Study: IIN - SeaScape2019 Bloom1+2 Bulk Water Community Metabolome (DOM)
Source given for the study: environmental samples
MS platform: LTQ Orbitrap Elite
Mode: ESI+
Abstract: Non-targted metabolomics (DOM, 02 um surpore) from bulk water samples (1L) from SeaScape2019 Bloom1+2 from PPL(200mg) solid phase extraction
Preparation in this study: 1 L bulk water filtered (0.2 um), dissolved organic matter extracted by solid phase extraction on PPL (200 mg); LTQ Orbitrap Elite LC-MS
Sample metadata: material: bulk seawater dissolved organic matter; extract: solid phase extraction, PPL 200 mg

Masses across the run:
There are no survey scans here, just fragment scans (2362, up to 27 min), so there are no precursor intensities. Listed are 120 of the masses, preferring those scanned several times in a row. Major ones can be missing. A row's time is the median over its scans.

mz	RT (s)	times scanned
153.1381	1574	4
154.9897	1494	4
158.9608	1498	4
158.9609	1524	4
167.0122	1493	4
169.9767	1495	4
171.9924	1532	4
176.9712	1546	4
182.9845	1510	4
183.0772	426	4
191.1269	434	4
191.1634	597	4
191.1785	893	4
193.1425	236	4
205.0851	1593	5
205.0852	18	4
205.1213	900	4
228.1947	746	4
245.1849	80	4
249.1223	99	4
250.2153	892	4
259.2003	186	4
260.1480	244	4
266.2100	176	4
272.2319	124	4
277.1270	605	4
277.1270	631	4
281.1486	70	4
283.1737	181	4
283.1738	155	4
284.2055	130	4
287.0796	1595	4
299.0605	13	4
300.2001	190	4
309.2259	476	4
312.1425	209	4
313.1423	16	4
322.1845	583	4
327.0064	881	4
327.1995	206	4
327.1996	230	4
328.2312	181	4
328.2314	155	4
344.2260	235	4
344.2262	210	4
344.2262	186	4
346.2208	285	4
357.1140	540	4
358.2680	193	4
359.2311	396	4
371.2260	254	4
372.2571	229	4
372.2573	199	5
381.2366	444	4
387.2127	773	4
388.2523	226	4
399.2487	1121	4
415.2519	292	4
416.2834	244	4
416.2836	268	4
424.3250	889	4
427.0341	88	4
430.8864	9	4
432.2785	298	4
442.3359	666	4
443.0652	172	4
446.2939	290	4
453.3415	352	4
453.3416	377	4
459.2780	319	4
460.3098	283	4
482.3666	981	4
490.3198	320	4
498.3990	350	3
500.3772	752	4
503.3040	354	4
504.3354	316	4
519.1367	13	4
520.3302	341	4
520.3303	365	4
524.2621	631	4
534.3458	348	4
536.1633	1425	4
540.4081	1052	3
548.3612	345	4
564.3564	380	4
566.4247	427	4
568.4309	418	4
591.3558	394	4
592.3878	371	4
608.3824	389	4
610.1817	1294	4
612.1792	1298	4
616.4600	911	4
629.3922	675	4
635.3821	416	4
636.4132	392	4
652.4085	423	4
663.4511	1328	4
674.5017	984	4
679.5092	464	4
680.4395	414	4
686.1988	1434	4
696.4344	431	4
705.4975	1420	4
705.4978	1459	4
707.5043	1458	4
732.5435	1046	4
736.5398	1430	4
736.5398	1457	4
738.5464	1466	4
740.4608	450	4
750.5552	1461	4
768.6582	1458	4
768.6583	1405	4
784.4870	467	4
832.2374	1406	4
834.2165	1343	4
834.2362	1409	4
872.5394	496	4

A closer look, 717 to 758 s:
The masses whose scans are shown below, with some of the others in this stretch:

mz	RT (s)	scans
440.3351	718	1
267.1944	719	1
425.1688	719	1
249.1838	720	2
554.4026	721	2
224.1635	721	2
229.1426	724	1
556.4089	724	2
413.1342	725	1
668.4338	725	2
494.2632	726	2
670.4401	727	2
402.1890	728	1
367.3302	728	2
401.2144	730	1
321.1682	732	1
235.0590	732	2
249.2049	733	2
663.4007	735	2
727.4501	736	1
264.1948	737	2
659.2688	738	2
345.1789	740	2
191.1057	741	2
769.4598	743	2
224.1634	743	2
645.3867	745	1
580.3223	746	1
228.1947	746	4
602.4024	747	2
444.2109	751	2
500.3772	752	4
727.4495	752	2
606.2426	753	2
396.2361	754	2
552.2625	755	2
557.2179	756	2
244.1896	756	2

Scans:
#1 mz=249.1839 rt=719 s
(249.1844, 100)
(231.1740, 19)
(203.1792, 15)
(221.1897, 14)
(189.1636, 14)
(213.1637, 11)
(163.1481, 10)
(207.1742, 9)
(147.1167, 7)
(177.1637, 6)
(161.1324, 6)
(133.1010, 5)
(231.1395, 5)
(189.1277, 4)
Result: The ion is C16H25O2+.
Peak assignments: m/z 249.1844 C16H25O2+ (precursor) | m/z 231.1740 C16H23O+ (H2O lost) | m/z 221.1897 C15H25O+ (CO lost) | m/z 213.1637 C16H21+ (2 H2O lost) | m/z 207.1742 C14H23O+ (C2H2O lost) | m/z 203.1792 C15H23+ (CH2O2 lost) | m/z 189.1636 C14H21+ (C2H4O2 lost) | m/z 189.1277 C13H17O+ (C3H8O lost) | m/z 177.1637 C13H21+ (C3H4O2 lost) | m/z 163.1481 C12H19+ (C4H6O2 lost) | m/z 161.1324 C12H17+ (C4H8O2 lost) | m/z 147.1167 C11H15+ | m/z 133.1010 C10H13+

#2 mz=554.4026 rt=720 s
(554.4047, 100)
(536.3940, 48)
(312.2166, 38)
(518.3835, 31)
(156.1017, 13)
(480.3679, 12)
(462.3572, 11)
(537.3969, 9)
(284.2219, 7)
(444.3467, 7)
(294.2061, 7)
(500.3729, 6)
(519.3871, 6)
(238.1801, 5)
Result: C31H56NO7+; most likely C31H55NO7 as [M+H]+. No structure assigned.
Peak assignments: m/z 554.4047 C31H56NO7+ (precursor) | m/z 536.3940 C31H54NO6+ (H2O lost) | m/z 518.3835 C31H52NO5+ (2 H2O lost) | m/z 500.3729 C31H50NO4+ (3 H2O lost) | m/z 480.3679 C28H50NO5+ (C3H6O2 lost) | m/z 462.3572 C28H48NO4+ (C3H8O3 lost) | m/z 444.3467 C28H46NO3+ | m/z 312.2166 C17H30NO4+ | m/z 294.2061 C17H28NO3+ | m/z 284.2219 C16H30NO3+ | m/z 238.1801 C14H24NO2+ | m/z 156.1017 C8H14NO2+

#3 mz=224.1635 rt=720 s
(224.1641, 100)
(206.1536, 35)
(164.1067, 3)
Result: C13H22NO2+; most likely C13H21NO2 as [M+H]+. No structure assigned.
Peak assignments: m/z 224.1641 C13H22NO2+ (precursor) | m/z 206.1536 C13H20NO+ (H2O lost) | m/z 164.1067 C10H14NO+ (C3H8O lost)

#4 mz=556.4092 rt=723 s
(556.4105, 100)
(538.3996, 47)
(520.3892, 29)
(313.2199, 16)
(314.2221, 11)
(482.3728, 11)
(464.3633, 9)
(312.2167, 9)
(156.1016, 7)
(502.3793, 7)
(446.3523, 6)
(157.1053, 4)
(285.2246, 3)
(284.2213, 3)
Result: Ion formula probably C31H56NO7+. What was isolated is the M+2 isotope of that ion.

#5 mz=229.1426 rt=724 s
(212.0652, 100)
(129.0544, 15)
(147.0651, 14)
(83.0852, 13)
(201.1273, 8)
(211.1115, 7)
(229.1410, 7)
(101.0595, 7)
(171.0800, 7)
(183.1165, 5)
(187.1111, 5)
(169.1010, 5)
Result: Ion formula probably C12H21O4+. This spectrum alone may not be enough to confirm it.

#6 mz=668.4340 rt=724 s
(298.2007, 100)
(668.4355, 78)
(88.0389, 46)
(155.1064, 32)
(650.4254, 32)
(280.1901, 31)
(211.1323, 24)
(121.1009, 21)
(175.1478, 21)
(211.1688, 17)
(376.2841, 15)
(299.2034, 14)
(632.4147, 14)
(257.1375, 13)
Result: The ion is C36H62NO10+.
Peak assignments: m/z 668.4355 C36H62NO10+ (precursor) | m/z 650.4254 C36H60NO9+ (H2O lost) | m/z 632.4147 C36H58NO8+ (2 H2O lost) | m/z 376.2841 C23H38NO3+ | m/z 298.2007 C16H28NO4+ | m/z 280.1901 C16H26NO3+ | m/z 257.1375 C13H21O5+ | m/z 211.1688 C13H23O2+ | m/z 211.1323 C12H19O3+ | m/z 175.1478 C13H19+ | m/z 155.1064 C9H15O2+ | m/z 121.1009 C9H13+ | m/z 88.0389 C3H6NO2+

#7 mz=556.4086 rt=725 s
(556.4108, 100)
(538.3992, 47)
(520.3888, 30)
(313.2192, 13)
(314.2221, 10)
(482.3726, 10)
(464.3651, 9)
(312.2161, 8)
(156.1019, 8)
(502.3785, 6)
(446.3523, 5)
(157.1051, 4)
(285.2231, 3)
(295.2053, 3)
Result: Ion formula probably C31H56NO7+. What was isolated is the M+2 isotope of that ion.

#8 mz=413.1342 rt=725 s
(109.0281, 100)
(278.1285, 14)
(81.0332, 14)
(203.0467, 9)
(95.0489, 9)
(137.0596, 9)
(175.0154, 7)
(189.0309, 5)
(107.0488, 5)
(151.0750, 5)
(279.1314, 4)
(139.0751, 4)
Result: Formula candidates: C19H26O8P+ 0.71. The first would be C19H25O8P as [M+H]+. Assuming C19H26O8P+: assigned product ions: 203.0467 C8H12O4P+, 189.0309 C7H10O4P+, 175.0154 C6H8O4P+, 151.0750 C9H11O2+, 139.0751 C8H11O2+, 137.0596 C8H9O2+, 109.0281 C6H5O2+, 107.0488 C7H7O+, 95.0489 C6H7O+, 81.0332 C5H5O+.

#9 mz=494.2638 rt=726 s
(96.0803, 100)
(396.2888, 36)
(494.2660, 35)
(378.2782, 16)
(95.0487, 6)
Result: Losses from the precursor: H3PO4 to 396.2888. Small ions: 96.0803 C6H10N+, 95.0487 C6H7O+.

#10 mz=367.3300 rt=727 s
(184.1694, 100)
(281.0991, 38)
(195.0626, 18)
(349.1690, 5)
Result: Ion formula probably C22H43N2O2+.
Peak assignments: m/z 184.1694 C11H22NO+

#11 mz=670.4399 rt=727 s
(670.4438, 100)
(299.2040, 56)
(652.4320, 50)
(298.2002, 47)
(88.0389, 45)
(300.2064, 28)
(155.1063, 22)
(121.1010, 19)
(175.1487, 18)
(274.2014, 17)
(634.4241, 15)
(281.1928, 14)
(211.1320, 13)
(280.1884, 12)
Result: Ion formula probably C36H62NO10+. What was isolated is the M+2 isotope of that ion.

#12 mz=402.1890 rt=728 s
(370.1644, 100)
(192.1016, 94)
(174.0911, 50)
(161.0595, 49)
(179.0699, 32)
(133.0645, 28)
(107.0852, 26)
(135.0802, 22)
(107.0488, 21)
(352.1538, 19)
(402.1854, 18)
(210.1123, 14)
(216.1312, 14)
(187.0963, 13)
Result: C22H28NO6+; most likely C22H27NO6 as [M+H]+. No structure assigned.
Peak assignments: m/z 402.1854 C22H28NO6+ (precursor) | m/z 370.1644 C21H24NO5+ (CH4O lost) | m/z 352.1538 C21H22NO4+ | m/z 210.1123 C11H16NO3+ | m/z 192.1016 C11H14NO2+ | m/z 187.0963 C9H15O4+ | m/z 179.0699 C10H11O3+ | m/z 174.0911 C11H12NO+ | m/z 161.0595 C10H9O2+ | m/z 135.0802 C9H11O+ | m/z 133.0645 C9H9O+ | m/z 107.0852 C8H11+ | m/z 107.0488 C7H7O+

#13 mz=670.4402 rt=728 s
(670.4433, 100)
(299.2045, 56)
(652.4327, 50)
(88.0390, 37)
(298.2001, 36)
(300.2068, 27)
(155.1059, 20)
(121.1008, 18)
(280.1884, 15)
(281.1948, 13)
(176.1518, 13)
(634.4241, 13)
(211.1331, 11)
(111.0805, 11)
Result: Ion formula probably C36H62NO10+. What was isolated is the M+2 isotope of that ion.

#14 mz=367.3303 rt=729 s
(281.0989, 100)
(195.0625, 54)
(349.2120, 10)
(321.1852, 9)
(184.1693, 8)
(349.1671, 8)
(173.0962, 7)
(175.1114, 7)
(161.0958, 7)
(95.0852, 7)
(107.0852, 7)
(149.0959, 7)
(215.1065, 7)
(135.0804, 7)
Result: Ion formula probably C22H43N2O2+. A better scan would help confirm this.

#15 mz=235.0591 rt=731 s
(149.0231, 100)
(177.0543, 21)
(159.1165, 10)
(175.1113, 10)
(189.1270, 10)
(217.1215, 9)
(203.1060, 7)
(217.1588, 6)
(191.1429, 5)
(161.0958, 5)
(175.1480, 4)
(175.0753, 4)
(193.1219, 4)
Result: Formula candidates: C12H11O5+ 0.44.

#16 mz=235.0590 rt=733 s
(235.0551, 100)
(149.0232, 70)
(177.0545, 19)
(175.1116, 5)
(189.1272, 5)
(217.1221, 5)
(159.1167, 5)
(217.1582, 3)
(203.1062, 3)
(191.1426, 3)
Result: Formula candidates: C12H11O5+ 0.84. The first would be C12H10O5 as [M+H]+. Assuming C12H11O5+: fragment formulas: 177.0545 C10H9O3+, 149.0232 C8H5O3+.

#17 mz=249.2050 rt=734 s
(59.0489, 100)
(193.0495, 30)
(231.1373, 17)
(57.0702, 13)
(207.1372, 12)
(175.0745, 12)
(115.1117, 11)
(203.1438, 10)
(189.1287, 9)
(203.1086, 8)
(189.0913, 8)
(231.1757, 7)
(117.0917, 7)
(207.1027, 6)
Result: C13H29O4+; most likely C13H28O4 as [M+H]+. No structure assigned.
Peak assignments: m/z 117.0917 C6H13O2+ | m/z 115.1117 C7H15O+ | m/z 59.0489 C3H7O+ | m/z 57.0702 C4H9+
Structure candidates for C13H28O4 [M+H]+, most likely first: 0.15 Tripropylene glycol butyl ether, CCCCOC(CC)OC(C)COC(O)CC | 0.08 3-[3-(3-butoxypropoxy)propoxy]propan-1-ol, CCCCOCCCOCCCOCCCO | 0.07 CC(C)(C)OCCCOCCCOCCCO | 0.05 1-[1-(1-butoxypropan-2-yloxy)propan-2-yloxy]propan-1-ol, CCCCOCC(C)OCC(C)OC(O)CC | 0.65 not listed

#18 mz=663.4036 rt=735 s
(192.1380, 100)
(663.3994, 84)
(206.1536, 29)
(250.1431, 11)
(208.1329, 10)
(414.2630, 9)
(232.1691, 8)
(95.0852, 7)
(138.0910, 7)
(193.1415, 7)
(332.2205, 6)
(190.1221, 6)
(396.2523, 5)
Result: Small ions: 138.0910 C8H12NO+, 95.0852 C7H11+.

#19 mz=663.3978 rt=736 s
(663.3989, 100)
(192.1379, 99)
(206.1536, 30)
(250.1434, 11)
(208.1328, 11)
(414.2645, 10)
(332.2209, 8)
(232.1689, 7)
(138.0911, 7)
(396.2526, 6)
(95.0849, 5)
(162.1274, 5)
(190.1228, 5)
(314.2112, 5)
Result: Formula candidates: C39H55N2O7+ 0.80. The first would be C39H54N2O7 as [M+H]+. Assuming C39H55N2O7+: fragment formulas: 396.2526 C25H34NO3+, 332.2209 C20H30NO3+, 314.2112 C20H28NO2+, 250.1434 C14H20NO3+, 232.1689 C15H22NO+, 208.1328 C12H18NO2+, 206.1536 C13H20NO+, 192.1379 C12H18NO+, 190.1228 C12H16NO+, 162.1274 C11H16N+, 138.0911 C8H12NO+, 95.0849 C7H11+.

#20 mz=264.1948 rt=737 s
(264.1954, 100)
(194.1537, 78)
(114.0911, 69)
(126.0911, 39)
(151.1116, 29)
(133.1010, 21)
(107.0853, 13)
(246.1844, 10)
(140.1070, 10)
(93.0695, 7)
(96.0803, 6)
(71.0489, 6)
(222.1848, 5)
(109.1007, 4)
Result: The ion is C16H26NO2+.
Peak assignments: m/z 264.1954 C16H26NO2+ (precursor) | m/z 246.1844 C16H24NO+ (H2O lost) | m/z 222.1848 C14H24NO+ (C2H2O lost) | m/z 194.1537 C12H20NO+ (C4H6O lost) | m/z 151.1116 C10H15O+ | m/z 140.1070 C8H14NO+ | m/z 133.1010 C10H13+ | m/z 126.0911 C7H12NO+ | m/z 114.0911 C6H12NO+ | m/z 109.1007 C8H13+ | m/z 107.0853 C8H11+ | m/z 96.0803 C6H10N+ | m/z 93.0695 C7H9+ | m/z 71.0489 C4H7O+

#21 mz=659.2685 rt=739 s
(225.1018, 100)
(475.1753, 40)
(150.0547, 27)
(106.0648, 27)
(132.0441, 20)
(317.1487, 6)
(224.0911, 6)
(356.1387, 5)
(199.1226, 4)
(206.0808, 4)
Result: C35H39N4O9+; most likely C35H38N4O9 as [M+H]+. No structure assigned. Likely class: Benzene and substituted derivatives.
Peak assignments: m/z 475.1753 C28H27O7+ | m/z 356.1387 C22H18N3O2+ | m/z 317.1487 C17H21N2O4+ | m/z 225.1018 C14H13N2O+ | m/z 224.0911 C11H14NO4+ | m/z 206.0808 C11H12NO3+ | m/z 199.1226 C13H15N2+ | m/z 150.0547 C8H8NO2+ | m/z 132.0441 C8H6NO+ | m/z 106.0648 C7H8N+
Structure candidates for C35H38N4O9 [M+H]+, most likely first: 0.20 O=C(Nc1ccc(Cc2ccc(NC(=O)OCC(O)CO)cc2)cc1)Nc1ccc(Cc2ccc(NC(=O)OCC(O)CO)cc2)cc1 (in silico) | 0.80 not listed

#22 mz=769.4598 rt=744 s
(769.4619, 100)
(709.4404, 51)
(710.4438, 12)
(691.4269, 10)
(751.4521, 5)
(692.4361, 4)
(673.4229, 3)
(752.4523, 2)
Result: Losses from the precursor: H2O to 751.4521, C2H4O2 to 709.4404.

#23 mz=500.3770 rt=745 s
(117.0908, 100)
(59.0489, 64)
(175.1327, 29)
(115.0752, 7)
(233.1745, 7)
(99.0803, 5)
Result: [M+NH4]+ of C24H50O9, probably PPG (8), CC(O)COC(C)COC(C)COC(C)COC(C)COC(C)COC(C)COC(C)CO.
Peak assignments: m/z 233.1745 C12H25O4+ | m/z 175.1327 C9H19O3+ | m/z 117.0908 C6H13O2+ | m/z 115.0752 C6H11O2+ | m/z 99.0803 C6H11O+ | m/z 59.0489 C3H7O+
Structure candidates for C24H50O9 [M+NH4]+, most likely first: 0.72 PPG (8), CC(O)COC(C)COC(C)COC(C)COC(C)COC(C)COC(C)COC(C)CO | 0.06 CC(O)COC(C)COC(C)COC(C)COCC(C)OCC(C)OCC(C)OCC(C)O | 0.22 not listed

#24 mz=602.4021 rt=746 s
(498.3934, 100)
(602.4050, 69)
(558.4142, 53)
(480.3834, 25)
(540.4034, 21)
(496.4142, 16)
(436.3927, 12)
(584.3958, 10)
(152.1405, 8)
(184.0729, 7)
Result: Losses from the precursor: CO2 to 558.4142. Formula candidates: C35H56NO7+ 0.85. Assuming C35H56NO7+: fragment formulas: 558.4142 C34H56NO5+, 540.4034 C34H54NO4+, 498.3934 C32H52NO3+, 496.4142 C33H54NO2+, 480.3834 C32H50NO2+, 436.3927 C31H50N+.

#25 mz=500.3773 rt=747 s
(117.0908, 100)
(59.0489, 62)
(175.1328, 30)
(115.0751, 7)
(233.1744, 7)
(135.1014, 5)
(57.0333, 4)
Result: [M+NH4]+ of C24H50O9, probably PPG (8), CC(O)COC(C)COC(C)COC(C)COC(C)COC(C)COC(C)COC(C)CO.
Peak assignments: m/z 233.1744 C12H25O4+ | m/z 175.1328 C9H19O3+ | m/z 135.1014 C6H15O3+ | m/z 117.0908 C6H13O2+ | m/z 115.0751 C6H11O2+ | m/z 59.0489 C3H7O+ | m/z 57.0333 C3H5O+
Structure candidates for C24H50O9 [M+NH4]+, most likely first: 0.71 PPG (8), CC(O)COC(C)COC(C)COC(C)COC(C)COC(C)COC(C)COC(C)CO | 0.06 CC(O)COC(C)COC(C)COC(C)COCC(C)OCC(C)OCC(C)OCC(C)O | 0.23 not listed

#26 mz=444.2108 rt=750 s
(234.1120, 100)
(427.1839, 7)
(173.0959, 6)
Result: [M+NH4]+ of C23H26N2O6, probably CC(C)(c1ccc(OCC2CNC(=O)O2)cc1)c1ccc(OCC2CNC(=O)O2)cc1.
Peak assignments: m/z 234.1120 C13H16NO3+ | m/z 173.0959 C12H13O+
Structure candidates for C23H26N2O6 [M+NH4]+, most likely first: 0.71 CC(C)(c1ccc(OCC2CNC(=O)O2)cc1)c1ccc(OCC2CNC(=O)O2)cc1 | 0.29 not listed

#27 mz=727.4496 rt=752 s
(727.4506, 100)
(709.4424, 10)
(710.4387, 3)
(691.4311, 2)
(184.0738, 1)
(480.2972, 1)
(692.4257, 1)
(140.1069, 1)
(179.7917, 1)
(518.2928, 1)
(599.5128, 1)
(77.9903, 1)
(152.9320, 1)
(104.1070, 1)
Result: C41H63N2O9+; most likely C41H62N2O9 as [M+H]+. No structure assigned.
Peak assignments: m/z 727.4506 C41H63N2O9+ (precursor) | m/z 709.4424 C41H61N2O8+ (H2O lost) | m/z 691.4311 C41H59N2O7+ (2 H2O lost) | m/z 140.1069 C8H14NO+ | m/z 104.1070 C5H14NO+

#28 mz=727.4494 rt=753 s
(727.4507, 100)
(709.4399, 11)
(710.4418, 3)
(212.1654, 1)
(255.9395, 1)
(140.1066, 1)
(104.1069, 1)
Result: C41H63N2O9+; most likely C41H62N2O9 as [M+H]+. No structure assigned. A better scan would help confirm this.
Peak assignments: m/z 727.4507 C41H63N2O9+ (precursor) | m/z 709.4399 C41H61N2O8+ (H2O lost) | m/z 140.1066 C8H14NO+ | m/z 104.1069 C5H14NO+

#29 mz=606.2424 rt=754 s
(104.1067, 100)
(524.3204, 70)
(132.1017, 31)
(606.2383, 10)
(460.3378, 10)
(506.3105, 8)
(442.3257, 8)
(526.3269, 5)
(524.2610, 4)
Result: Small ions: 132.1017 C6H14NO2+, 104.1067 C5H14NO+. Possible markers: 104.1067 (choline).

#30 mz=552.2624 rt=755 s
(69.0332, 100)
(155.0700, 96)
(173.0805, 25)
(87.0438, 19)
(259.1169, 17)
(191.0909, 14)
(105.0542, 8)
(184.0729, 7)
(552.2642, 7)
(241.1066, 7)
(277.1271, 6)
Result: [M+NH4]+ of C24H38O13, probably CC(O)CC(=O)OC(C)CC(=O)OC(C)CC(=O)OC(C)CC(=O)OC(C)CC(=O)OC(C)CC(=O)O. Likely class: Carboxylic acids and derivatives.
Peak assignments: m/z 552.2642 C24H42NO13+ (precursor) | m/z 277.1271 C12H21O7+ | m/z 259.1169 C12H19O6+ | m/z 241.1066 C12H17O5+ | m/z 191.0909 C8H15O5+ | m/z 173.0805 C8H13O4+ | m/z 155.0700 C8H11O3+ | m/z 105.0542 C4H9O3+ | m/z 87.0438 C4H7O2+ | m/z 69.0332 C4H5O+
Structure candidates for C24H38O13 [M+NH4]+, most likely first: 0.79 CC(O)CC(=O)OC(C)CC(=O)OC(C)CC(=O)OC(C)CC(=O)OC(C)CC(=O)OC(C)CC(=O)O | 0.21 not listed

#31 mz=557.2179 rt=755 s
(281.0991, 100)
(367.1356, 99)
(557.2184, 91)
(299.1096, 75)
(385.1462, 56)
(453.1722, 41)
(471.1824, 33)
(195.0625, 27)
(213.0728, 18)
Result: Elutes with scan 30, and together they fit one molecule, C24H38O13, as [M+NH4]+ there and [M+Na]+ here. [M+Na]+ of C24H38O13, probably CC(O)CC(=O)OC(C)CC(=O)OC(C)CC(=O)OC(C)CC(=O)OC(C)CC(=O)OC(C)CC(=O)O. Likely class: Carboxylic acids and derivatives.
Peak assignments: m/z 557.2184 C24H38NaO13+ (precursor) | m/z 471.1824 C20H32NaO11+ (C4H6O2 lost) | m/z 453.1722 C20H30NaO10+ | m/z 385.1462 C16H26NaO9+ | m/z 367.1356 C16H24NaO8+ | m/z 299.1096 C12H20NaO7+ | m/z 281.0991 C12H18NaO6+ | m/z 213.0728 C8H14NaO5+ | m/z 195.0625 C8H12NaO4+
Structure candidates for C24H38O13 [M+Na]+, most likely first: 0.79 CC(O)CC(=O)OC(C)CC(=O)OC(C)CC(=O)OC(C)CC(=O)OC(C)CC(=O)OC(C)CC(=O)O | 0.21 not listed

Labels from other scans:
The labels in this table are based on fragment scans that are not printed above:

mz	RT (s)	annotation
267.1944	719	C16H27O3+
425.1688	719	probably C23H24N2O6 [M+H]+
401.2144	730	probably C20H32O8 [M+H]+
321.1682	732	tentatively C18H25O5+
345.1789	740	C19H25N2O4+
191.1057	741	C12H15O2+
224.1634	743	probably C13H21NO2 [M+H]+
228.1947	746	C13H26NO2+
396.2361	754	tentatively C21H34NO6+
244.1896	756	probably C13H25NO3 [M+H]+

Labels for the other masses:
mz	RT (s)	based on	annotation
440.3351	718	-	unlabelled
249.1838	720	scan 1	C16H25O2+
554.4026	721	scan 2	probably C31H55NO7 [M+H]+
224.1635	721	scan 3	probably C13H21NO2 [M+H]+
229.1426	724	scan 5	tentatively C12H21O4+
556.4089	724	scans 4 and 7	perhaps an isotope peak of C31H56NO7+
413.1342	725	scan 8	unlabelled
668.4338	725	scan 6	C36H62NO10+
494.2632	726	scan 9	unlabelled
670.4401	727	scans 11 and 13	perhaps an isotope peak of C36H62NO10+
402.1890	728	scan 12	probably C22H27NO6 [M+H]+
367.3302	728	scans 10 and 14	tentatively C22H43N2O2+
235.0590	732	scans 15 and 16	unlabelled
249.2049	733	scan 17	probably C13H28O4 [M+H]+
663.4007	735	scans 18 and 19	unlabelled
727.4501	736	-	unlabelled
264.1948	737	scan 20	C16H26NO2+
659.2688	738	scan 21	probably C35H38N4O9 [M+H]+
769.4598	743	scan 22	unlabelled
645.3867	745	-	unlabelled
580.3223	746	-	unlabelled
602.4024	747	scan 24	unlabelled
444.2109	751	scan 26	likely CC(C)(c1ccc(OCC2CNC(=O)O2)cc1)c1ccc(OCC2CNC(=O)O2)cc1, C23H26N2O6 [M+NH4]+, usually a lab contaminant
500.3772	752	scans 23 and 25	likely PPG (8), C24H50O9 [M+NH4]+, usually a lab contaminant
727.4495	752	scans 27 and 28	probably C41H62N2O9 [M+H]+
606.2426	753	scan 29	unlabelled
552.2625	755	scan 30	likely CC(O)CC(=O)OC(C)CC(=O)OC(C)CC(=O)OC(C)CC(=O)OC(C)CC(=O)OC(C)CC(=O)O, C24H38O13 [M+NH4]+, usually a lab contaminant
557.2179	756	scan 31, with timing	probably [M+Na]+ of the molecule that gives 552.2625 (C24H38O13), usually a lab contaminant

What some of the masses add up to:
- At 755 s, 2 masses probably come from one molecule, likely CC(O)CC(=O)OC(C)CC(=O)OC(C)CC(=O)OC(C)CC(=O)OC(C)CC(=O)OC(C)CC(=O)O (C24H38O13), usually a lab contaminant: 552.2625 [M+NH4]+ and 557.2179 [M+Na]+.